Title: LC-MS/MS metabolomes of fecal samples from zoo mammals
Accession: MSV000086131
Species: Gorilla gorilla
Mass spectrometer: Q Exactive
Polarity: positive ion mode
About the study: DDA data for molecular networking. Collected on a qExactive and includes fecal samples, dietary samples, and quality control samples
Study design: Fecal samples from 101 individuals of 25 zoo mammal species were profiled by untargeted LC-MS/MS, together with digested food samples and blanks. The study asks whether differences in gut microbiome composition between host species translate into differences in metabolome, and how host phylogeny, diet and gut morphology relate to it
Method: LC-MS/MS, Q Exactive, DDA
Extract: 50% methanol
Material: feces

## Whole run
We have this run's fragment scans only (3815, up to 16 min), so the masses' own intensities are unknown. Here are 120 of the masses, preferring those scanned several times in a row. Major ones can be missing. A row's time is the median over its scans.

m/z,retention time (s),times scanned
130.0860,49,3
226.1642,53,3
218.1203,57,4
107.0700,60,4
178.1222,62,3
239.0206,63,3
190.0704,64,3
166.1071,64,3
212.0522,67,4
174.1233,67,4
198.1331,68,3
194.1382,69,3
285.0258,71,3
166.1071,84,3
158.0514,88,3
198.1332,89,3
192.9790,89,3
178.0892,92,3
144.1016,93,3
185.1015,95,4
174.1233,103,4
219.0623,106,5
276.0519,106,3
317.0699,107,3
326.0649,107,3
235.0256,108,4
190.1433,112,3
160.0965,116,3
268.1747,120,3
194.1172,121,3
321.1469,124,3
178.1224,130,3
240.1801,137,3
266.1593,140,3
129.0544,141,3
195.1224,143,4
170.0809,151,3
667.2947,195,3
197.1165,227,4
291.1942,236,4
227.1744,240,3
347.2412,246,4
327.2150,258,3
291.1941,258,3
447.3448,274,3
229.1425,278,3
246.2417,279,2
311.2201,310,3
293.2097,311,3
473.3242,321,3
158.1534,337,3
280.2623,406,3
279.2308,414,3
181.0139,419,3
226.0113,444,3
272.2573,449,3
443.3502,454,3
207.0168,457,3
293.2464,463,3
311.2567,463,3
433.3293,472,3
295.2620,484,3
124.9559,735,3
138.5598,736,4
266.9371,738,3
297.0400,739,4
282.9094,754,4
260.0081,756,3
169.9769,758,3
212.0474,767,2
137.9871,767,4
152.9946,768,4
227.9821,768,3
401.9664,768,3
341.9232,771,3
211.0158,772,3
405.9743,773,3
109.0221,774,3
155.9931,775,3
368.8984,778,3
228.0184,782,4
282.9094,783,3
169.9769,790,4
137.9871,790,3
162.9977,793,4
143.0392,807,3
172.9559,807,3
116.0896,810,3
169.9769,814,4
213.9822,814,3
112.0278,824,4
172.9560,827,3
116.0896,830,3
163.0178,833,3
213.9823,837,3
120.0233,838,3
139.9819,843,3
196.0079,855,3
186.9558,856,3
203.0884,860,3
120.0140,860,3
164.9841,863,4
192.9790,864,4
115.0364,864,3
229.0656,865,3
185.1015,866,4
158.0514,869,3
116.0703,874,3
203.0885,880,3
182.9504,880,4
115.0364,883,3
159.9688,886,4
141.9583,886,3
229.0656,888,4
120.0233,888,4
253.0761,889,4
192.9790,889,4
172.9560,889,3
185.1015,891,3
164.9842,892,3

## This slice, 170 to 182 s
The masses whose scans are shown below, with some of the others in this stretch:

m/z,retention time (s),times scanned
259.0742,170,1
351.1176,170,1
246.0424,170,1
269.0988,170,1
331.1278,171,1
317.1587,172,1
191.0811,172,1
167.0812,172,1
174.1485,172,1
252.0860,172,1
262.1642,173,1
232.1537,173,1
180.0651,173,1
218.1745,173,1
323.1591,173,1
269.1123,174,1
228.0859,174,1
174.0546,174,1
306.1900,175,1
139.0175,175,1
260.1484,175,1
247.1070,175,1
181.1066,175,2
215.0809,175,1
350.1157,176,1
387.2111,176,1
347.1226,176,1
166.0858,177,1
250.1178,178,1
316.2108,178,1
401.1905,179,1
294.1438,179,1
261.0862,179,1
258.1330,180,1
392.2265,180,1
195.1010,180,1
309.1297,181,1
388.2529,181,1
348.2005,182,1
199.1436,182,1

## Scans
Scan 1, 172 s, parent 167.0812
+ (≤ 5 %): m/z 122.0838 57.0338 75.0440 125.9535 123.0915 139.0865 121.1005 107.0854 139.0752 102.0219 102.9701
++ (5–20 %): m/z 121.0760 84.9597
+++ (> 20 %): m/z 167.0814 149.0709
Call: Likely formula C8H10N2O2 ([M+H]+, ion C8H11N2O2+). Estimated probability 0.95.
Peak assignments: m/z 167.0814 precursor; m/z 149.0709 C8H9N2O+ (loss of H2O); m/z 139.0865 C7H11N2O+ (loss of CO); m/z 123.0915 C7H11N2+ (loss of CO2); m/z 122.0838 C7H10N2+•; m/z 121.0760 C7H9N2+ (loss of CH2O2); m/z 75.0440 C3H7O2+ (loss of C5H4N2); m/z 57.0338 C3H5O+

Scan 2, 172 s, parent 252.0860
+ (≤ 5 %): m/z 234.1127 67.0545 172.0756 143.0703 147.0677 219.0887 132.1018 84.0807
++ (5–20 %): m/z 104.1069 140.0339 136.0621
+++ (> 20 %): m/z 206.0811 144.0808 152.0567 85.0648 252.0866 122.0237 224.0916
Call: Likely formula C12H13NO5 ([M+H]+, ion C12H14NO5+). Estimated probability 0.70.
Peak assignments: m/z 252.0866 precursor; m/z 224.0916 C11H14NO4+ (loss of CO); m/z 206.0811 C11H12NO3+ (loss of CH2O2); m/z 172.0756 C11H10NO+ (loss of CH4O4); m/z 144.0808 C10H10N+; m/z 143.0703 C7H11O3+; m/z 140.0339 C6H6NO3+; m/z 122.0237 C6H4NO2+; m/z 85.0648 C5H9O+; m/z 67.0545 C5H7+

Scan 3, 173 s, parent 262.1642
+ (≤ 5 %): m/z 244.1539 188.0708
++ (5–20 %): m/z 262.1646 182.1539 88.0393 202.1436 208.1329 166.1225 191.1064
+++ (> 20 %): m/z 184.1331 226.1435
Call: The ion is C12H24NO5+. Estimated probability 1.00.
Peak assignments: m/z 262.1646 precursor; m/z 244.1539 C12H22NO4+ (loss of H2O); m/z 226.1435 C12H20NO3+ (loss of 2 H2O); m/z 208.1329 C12H18NO2+ (loss of 3 H2O); m/z 202.1436 C10H20NO3+ (loss of C2H4O2); m/z 191.1064 C12H15O2+; m/z 184.1331 C10H18NO2+ (loss of C2H6O3); m/z 182.1539 C11H20NO+ (loss of CH4O4); m/z 166.1225 C10H16NO+; m/z 88.0393 C3H6NO2+

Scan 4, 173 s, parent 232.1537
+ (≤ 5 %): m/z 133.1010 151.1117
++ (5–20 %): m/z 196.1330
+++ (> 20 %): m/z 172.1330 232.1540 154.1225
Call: The ion is C11H22NO4+. Estimated probability 1.00.
Peak assignments: m/z 232.1540 precursor; m/z 196.1330 C11H18NO2+ (loss of 2 H2O); m/z 172.1330 C9H18NO2+ (loss of C2H4O2); m/z 154.1225 C9H16NO+ (loss of C2H6O3)

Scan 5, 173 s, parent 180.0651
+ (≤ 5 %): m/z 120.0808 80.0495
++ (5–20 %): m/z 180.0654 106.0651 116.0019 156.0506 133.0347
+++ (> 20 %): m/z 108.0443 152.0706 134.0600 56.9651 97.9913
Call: The ion is C9H10NO3+. Estimated probability 0.93.
Peak assignments: m/z 180.0654 precursor; m/z 152.0706 C8H10NO2+ (loss of CO); m/z 134.0600 C8H8NO+ (loss of CH2O2); m/z 108.0443 C6H6NO+ (loss of C3H4O2); m/z 106.0651 C7H8N+ (loss of C2H2O3)

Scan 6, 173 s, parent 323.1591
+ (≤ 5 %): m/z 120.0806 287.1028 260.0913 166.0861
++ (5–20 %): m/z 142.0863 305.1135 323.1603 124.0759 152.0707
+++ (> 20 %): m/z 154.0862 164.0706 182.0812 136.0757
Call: The ion is C16H23N2O5+. Estimated probability 0.95.
Peak assignments: m/z 323.1603 precursor; m/z 182.0812 C9H12NO3+; m/z 164.0706 C9H10NO2+; m/z 154.0862 C8H12NO2+; m/z 152.0707 C8H10NO2+; m/z 142.0863 C7H12NO2+; m/z 136.0757 C8H10NO+; m/z 124.0759 C7H10NO+; m/z 120.0806 C8H10N+

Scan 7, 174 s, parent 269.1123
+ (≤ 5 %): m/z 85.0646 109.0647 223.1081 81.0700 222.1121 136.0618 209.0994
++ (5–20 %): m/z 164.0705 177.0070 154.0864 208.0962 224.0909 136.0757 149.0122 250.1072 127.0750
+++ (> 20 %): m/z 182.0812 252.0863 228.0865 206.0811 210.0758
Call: Comes out with scan 2, and the two masses fit one molecule, C12H13NO5, as [M+H]+ there and [M+NH4]+ here. The ion is then C12H17N2O5+.
Peak assignments: m/z 252.0863 C12H14NO5+ (loss of NH3); m/z 228.0865 C10H14NO5+ (loss of C2H3N); m/z 224.0909 C11H14NO4+ (loss of CH3NO); m/z 223.1081 C11H15N2O3+ (loss of CH2O2); m/z 210.0758 C10H12NO4+ (loss of C2H5NO); m/z 208.0962 C11H14NO3+ (loss of CH3NO2); m/z 206.0811 C11H12NO3+ (loss of CH5NO2); m/z 182.0812 C9H12NO3+ (loss of C3H5NO2); m/z 164.0705 C9H10NO2+; m/z 154.0864 C8H12NO2+; m/z 136.0757 C8H10NO+; m/z 127.0750 C7H11O2+; m/z 109.0647 C7H9O+; m/z 85.0646 C5H9O+

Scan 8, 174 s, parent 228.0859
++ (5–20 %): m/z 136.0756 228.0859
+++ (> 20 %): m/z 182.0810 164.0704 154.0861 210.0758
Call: The ion is C10H14NO5+. Estimated probability 1.00.
Peak assignments: m/z 228.0859 precursor; m/z 210.0758 C10H12NO4+ (loss of H2O); m/z 182.0810 C9H12NO3+ (loss of CH2O2); m/z 164.0704 C9H10NO2+ (loss of CH2O2 + H2O); m/z 154.0861 C8H12NO2+ (loss of C2H2O3); m/z 136.0756 C8H10NO+ (loss of C2H4O4)

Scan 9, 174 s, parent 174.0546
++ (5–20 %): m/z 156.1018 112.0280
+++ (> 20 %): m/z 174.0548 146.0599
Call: Likely formula C10H7NO2 ([M+H]+, ion C10H8NO2+). Estimated probability 0.96.
Structure candidates for C10H7NO2 [M+H]+, most likely first: 2-quinolinecarboxylic acid, O=C(O)c1ccc2ccccc2n1 47%; none of these 53%
Peak assignments: m/z 174.0548 precursor; m/z 146.0599 C9H8NO+ (loss of CO)

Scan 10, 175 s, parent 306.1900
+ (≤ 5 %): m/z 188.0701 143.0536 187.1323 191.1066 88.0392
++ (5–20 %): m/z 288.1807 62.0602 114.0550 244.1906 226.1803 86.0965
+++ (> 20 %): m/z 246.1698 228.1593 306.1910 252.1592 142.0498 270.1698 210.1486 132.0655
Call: Likely formula C14H27NO6 ([M+H]+, ion C14H28NO6+). Estimated probability 0.96.
Peak assignments: m/z 306.1910 precursor; m/z 288.1807 C14H26NO5+ (loss of H2O); m/z 270.1698 C14H24NO4+ (loss of 2 H2O); m/z 252.1592 C14H22NO3+ (loss of 3 H2O); m/z 246.1698 C12H24NO4+ (loss of C2H4O2); m/z 244.1906 C13H26NO3+ (loss of CH2O3); m/z 228.1593 C12H22NO3+ (loss of C2H6O3); m/z 226.1803 C13H24NO2+ (loss of CH4O4); m/z 210.1486 C12H20NO2+; m/z 142.0498 C6H8NO3+; m/z 132.0655 C5H10NO3+; m/z 114.0550 C5H8NO2+; m/z 86.0965 C5H12N+; m/z 62.0602 C2H8NO+

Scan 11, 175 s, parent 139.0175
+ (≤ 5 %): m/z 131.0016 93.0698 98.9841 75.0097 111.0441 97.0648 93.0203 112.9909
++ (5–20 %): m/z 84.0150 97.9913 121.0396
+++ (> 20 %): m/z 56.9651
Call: Reads as calcium adduct ion (CaC4H7N2O+). Estimated probability 0.92.

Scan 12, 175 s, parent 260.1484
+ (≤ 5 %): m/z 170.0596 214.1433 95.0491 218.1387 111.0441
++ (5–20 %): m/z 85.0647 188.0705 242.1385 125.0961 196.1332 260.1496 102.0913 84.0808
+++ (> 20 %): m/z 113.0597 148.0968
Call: Likely formula C12H21NO5 ([M+H]+, ion C12H22NO5+). Estimated probability 0.99. Likely class: Carboxylic acids and derivatives.
Peak assignments: m/z 260.1496 precursor; m/z 242.1385 C12H20NO4+ (loss of H2O); m/z 214.1433 C11H20NO3+ (loss of CH2O2); m/z 196.1332 C11H18NO2+ (loss of CH2O2 + H2O); m/z 148.0968 C6H14NO3+; m/z 125.0961 C8H13O+; m/z 113.0597 C6H9O2+; m/z 102.0913 C5H12NO+; m/z 95.0491 C6H7O+; m/z 85.0647 C5H9O+; m/z 84.0808 C5H10N+

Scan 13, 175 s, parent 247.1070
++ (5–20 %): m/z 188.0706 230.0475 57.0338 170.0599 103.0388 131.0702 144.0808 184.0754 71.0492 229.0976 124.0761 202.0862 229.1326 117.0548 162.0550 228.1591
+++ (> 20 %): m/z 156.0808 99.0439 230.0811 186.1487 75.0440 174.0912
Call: Likely formula C13H14N2O3 ([M+H]+, ion C13H15N2O3+). Estimated probability 0.82.
Structure candidates for C13H14N2O3 [M+H]+, most likely first: CC(=O)C(=O)NCCc1c[nH]c2ccc(O)cc12 (in silico) 8%; N-Acetyltryptophan, CC(=O)NC(Cc1c[nH]c2ccccc12)C(=O)O 4%; O=CN(CCc1c[nH]c2ccccc12)C(=O)CO (in silico) 3%; none of these 85%
Peak assignments: m/z 230.0811 C13H12NO3+ (loss of NH3); m/z 229.0976 C13H13N2O2+ (loss of H2O); m/z 202.0862 C12H12NO2+ (loss of CH3NO); m/z 188.0706 C11H10NO2+ (loss of C2H5NO); m/z 184.0754 C12H10NO+ (loss of CH5NO2); m/z 174.0912 C11H12NO+ (loss of C2H3NO2); m/z 170.0599 C11H8NO+ (loss of C2H7NO2); m/z 162.0550 C9H8NO2+ (loss of C4H7NO); m/z 156.0808 C11H10N+ (loss of C2H5NO3); m/z 144.0808 C10H10N+; m/z 131.0702 C6H11O3+; m/z 124.0761 C7H10NO+; m/z 117.0548 C5H9O3+; m/z 103.0388 C4H7O3+; m/z 99.0439 C5H7O2+; m/z 75.0440 C3H7O2+; m/z 71.0492 C4H7O+; m/z 57.0338 C3H5O+

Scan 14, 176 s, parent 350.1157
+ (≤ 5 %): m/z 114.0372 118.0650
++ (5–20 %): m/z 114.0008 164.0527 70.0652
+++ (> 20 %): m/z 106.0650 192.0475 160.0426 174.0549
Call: [M+H]+ of Ampicillin (C16H19N3O4S); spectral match. CC1(C)SC2C(NC(=O)C(N)c3ccccc3)C(=O)N2C1C(=O)O.
Peak assignments: m/z 192.0475 C10H10NOS+; m/z 174.0549 C10H8NO2+; m/z 164.0527 C9H10NS+; m/z 160.0426 C6H10NO2S+; m/z 118.0650 C8H8N+; m/z 114.0372 C5H8NS+; m/z 114.0008 C4H4NOS+; m/z 106.0650 C7H8N+; m/z 70.0652 C4H8N+

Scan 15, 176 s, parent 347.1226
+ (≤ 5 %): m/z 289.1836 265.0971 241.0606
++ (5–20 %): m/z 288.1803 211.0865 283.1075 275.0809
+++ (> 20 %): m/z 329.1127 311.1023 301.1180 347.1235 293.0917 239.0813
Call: Likely formula C17H18N2O6 ([M+H]+, ion C17H19N2O6+). Estimated probability 0.98. Likely class: Harmala alkaloids.
Structure candidates for C17H18N2O6 [M+H]+, most likely first: O=C(O)c1cc2c([nH]c3ccccc32)c(C(O)CC(O)C(O)CO)n1 (in silico) 13%; O=C(O)C(O)CC(O)C(O)C(O)c1nccc2c1[nH]c1ccccc12 (in silico) 4%; none of these 83%
Peak assignments: m/z 347.1235 precursor; m/z 329.1127 C17H17N2O5+ (loss of H2O); m/z 311.1023 C17H15N2O4+ (loss of 2 H2O); m/z 301.1180 C16H17N2O4+ (loss of CH2O2); m/z 293.0917 C17H13N2O3+ (loss of 3 H2O); m/z 283.1075 C16H15N2O3+ (loss of CH2O2 + H2O); m/z 275.0809 C17H11N2O2+; m/z 265.0971 C16H13N2O2+; m/z 239.0813 C14H11N2O2+; m/z 211.0865 C13H11N2O+

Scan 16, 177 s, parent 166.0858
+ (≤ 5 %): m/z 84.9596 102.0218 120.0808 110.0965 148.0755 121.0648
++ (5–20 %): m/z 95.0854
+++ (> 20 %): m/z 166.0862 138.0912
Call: The ion is C9H12NO2+. Estimated probability 1.00.
Peak assignments: m/z 166.0862 precursor; m/z 138.0912 C8H12NO+ (loss of CO); m/z 120.0808 C8H10N+ (loss of CH2O2); m/z 95.0854 C7H11+ (loss of C2HNO2)

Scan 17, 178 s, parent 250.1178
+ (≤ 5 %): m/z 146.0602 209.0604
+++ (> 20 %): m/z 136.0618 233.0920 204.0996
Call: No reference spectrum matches. Formula: undetermined. Precursor loses NH3 to 233.0920.

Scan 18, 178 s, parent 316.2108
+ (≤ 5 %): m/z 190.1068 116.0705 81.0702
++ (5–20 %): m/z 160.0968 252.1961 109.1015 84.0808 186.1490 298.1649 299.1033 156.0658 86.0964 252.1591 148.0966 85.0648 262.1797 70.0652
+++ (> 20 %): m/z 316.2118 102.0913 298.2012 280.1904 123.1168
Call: Likely formula C16H29NO5 ([M+H]+, ion C16H30NO5+). Estimated probability 0.82.
Peak assignments: m/z 316.2118 precursor; m/z 298.2012 C16H28NO4+ (loss of H2O); m/z 280.1904 C16H26NO3+ (loss of 2 H2O); m/z 262.1797 C16H24NO2+ (loss of 3 H2O); m/z 252.1961 C15H26NO2+ (loss of CH2O2 + H2O); m/z 252.1591 C14H22NO3+; m/z 190.1068 C8H16NO4+; m/z 186.1490 C10H20NO2+; m/z 160.0968 C7H14NO3+; m/z 156.0658 C7H10NO3+; m/z 148.0966 C6H14NO3+; m/z 123.1168 C9H15+; m/z 109.1015 C8H13+; m/z 102.0913 C5H12NO+; m/z 86.0964 C5H12N+; m/z 85.0648 C5H9O+; m/z 84.0808 C5H10N+; m/z 70.0652 C4H8N+

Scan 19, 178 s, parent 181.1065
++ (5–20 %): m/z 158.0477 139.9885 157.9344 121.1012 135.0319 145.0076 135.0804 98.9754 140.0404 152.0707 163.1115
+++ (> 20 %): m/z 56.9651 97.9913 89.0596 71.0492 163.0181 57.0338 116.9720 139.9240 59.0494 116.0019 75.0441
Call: Likely formula C7H16O5 ([M+H]+, ion C7H17O5+). Some main peaks are unassigned, so the spectrum may be mixed.

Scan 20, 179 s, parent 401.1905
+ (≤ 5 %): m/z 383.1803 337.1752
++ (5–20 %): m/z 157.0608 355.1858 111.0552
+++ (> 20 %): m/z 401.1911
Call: Tentative composition C18H29N2O8+. Estimated probability 0.73.
Peak assignments: m/z 401.1911 precursor; m/z 383.1803 C18H27N2O7+ (loss of H2O); m/z 355.1858 C17H27N2O6+ (loss of CH2O2); m/z 337.1752 C17H25N2O5+ (loss of CH2O2 + H2O); m/z 157.0608 C6H9N2O3+; m/z 111.0552 C5H7N2O+

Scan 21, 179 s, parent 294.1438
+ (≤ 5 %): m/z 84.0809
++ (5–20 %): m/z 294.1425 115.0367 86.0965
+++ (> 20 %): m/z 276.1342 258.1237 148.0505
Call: Likely formula C14H19N3O4 ([M+H]+, ion C14H20N3O4+). Estimated probability 0.97.
Peak assignments: m/z 294.1425 precursor; m/z 276.1342 C14H18N3O3+ (loss of H2O); m/z 258.1237 C14H16N3O2+ (loss of 2 H2O); m/z 148.0505 C7H6N3O+; m/z 86.0965 C5H12N+; m/z 84.0809 C5H10N+

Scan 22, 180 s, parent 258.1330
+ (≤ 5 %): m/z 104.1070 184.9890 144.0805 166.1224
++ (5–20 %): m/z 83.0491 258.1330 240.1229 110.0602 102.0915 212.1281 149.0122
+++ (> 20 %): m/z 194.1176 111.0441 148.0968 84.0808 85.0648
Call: Likely formula C12H19NO5 ([M+H]+, ion C12H20NO5+). Estimated probability 0.94.
Structure candidates for C12H19NO5 [M+H]+, most likely first: CC(CCO)C(NCc1ccc(CO)o1)C(=O)O (in silico) 10%; none of these 90%
Peak assignments: m/z 258.1330 precursor; m/z 240.1229 C12H18NO4+ (loss of H2O); m/z 212.1281 C11H18NO3+ (loss of CH2O2); m/z 194.1176 C11H16NO2+ (loss of CH2O2 + H2O); m/z 148.0968 C6H14NO3+; m/z 144.0805 C10H10N+; m/z 111.0441 C6H7O2+; m/z 110.0602 C6H8NO+; m/z 104.1070 C5H14NO+; m/z 102.0915 C5H12NO+; m/z 85.0648 C5H9O+; m/z 84.0808 C5H10N+; m/z 83.0491 C5H7O+

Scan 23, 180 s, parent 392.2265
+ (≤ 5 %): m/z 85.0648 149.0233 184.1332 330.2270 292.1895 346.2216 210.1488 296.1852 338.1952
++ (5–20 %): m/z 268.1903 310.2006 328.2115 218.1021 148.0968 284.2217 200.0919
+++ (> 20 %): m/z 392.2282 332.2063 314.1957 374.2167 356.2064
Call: Likely formula C18H33NO8 ([M+H]+, ion C18H34NO8+). Estimated probability 0.94.
Peak assignments: m/z 392.2282 precursor; m/z 374.2167 C18H32NO7+ (loss of H2O); m/z 356.2064 C18H30NO6+ (loss of 2 H2O); m/z 332.2063 C16H30NO6+ (loss of C2H4O2); m/z 330.2270 C17H32NO5+ (loss of CH2O3); m/z 328.2115 C17H30NO5+ (loss of CH2O2 + H2O); m/z 314.1957 C16H28NO5+ (loss of C2H6O3); m/z 310.2006 C17H28NO4+; m/z 284.2217 C16H30NO3+; m/z 268.1903 C15H26NO3+; m/z 218.1021 C9H16NO5+; m/z 200.0919 C9H14NO4+; m/z 184.1332 C10H18NO2+; m/z 149.0233 C8H5O3+; m/z 148.0968 C6H14NO3+; m/z 85.0648 C5H9O+

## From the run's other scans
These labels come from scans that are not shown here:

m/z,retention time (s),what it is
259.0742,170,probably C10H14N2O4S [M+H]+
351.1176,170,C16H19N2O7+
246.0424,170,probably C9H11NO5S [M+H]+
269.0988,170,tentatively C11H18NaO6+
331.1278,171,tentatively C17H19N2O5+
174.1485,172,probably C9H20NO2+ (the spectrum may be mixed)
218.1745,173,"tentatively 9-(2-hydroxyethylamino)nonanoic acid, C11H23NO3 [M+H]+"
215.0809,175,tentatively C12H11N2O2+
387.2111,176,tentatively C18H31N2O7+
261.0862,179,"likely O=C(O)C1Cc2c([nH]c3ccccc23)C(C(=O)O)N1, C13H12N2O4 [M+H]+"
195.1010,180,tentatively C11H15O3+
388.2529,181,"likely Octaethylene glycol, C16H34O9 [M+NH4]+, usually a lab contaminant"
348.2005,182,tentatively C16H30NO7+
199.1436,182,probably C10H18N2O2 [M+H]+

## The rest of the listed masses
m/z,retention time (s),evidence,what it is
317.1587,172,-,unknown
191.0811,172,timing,probably [M+NH4]+ of the molecule that gives 174.0546 (C10H7NO2)
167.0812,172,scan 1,probably C8H10N2O2 [M+H]+
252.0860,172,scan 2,probably C12H13NO5 [M+H]+
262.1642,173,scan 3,C12H24NO5+
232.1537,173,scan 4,C11H22NO4+
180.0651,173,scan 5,C9H10NO3+
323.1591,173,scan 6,C16H23N2O5+
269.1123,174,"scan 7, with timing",probably [M+NH4]+ of the molecule that gives 252.0860 (C12H13NO5)
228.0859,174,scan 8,C10H14NO5+
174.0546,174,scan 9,probably C10H7NO2 [M+H]+
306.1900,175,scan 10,probably C14H27NO6 [M+H]+
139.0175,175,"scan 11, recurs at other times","probably a calcium adduct ion (perhaps background, or a peak's tail)"
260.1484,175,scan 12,probably C12H21NO5 [M+H]+
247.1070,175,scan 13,probably C13H14N2O3 [M+H]+
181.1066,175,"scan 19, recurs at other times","probably C7H16O5 [M+H]+ (the spectrum may be mixed) (perhaps background, or a peak's tail)"
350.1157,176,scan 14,"putatively Ampicillin, C16H19N3O4S [M+H]+"
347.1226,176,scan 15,probably C17H18N2O6 [M+H]+
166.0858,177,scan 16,C9H12NO2+
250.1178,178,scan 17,unknown
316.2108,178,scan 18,probably C16H29NO5 [M+H]+
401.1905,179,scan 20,tentatively C18H29N2O8+
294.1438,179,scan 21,probably C14H19N3O4 [M+H]+
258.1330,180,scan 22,probably C12H19NO5 [M+H]+
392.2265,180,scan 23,probably C18H33NO8 [M+H]+
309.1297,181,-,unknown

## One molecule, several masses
- At 172 s, 2 masses probably come from one molecule, C12H13NO5: 252.0860 [M+H]+ and 269.1123 [M+NH4]+.
- At 174 s, 2 masses probably come from one molecule, C10H7NO2: 174.0546 [M+H]+ and 191.0811 [M+NH4]+.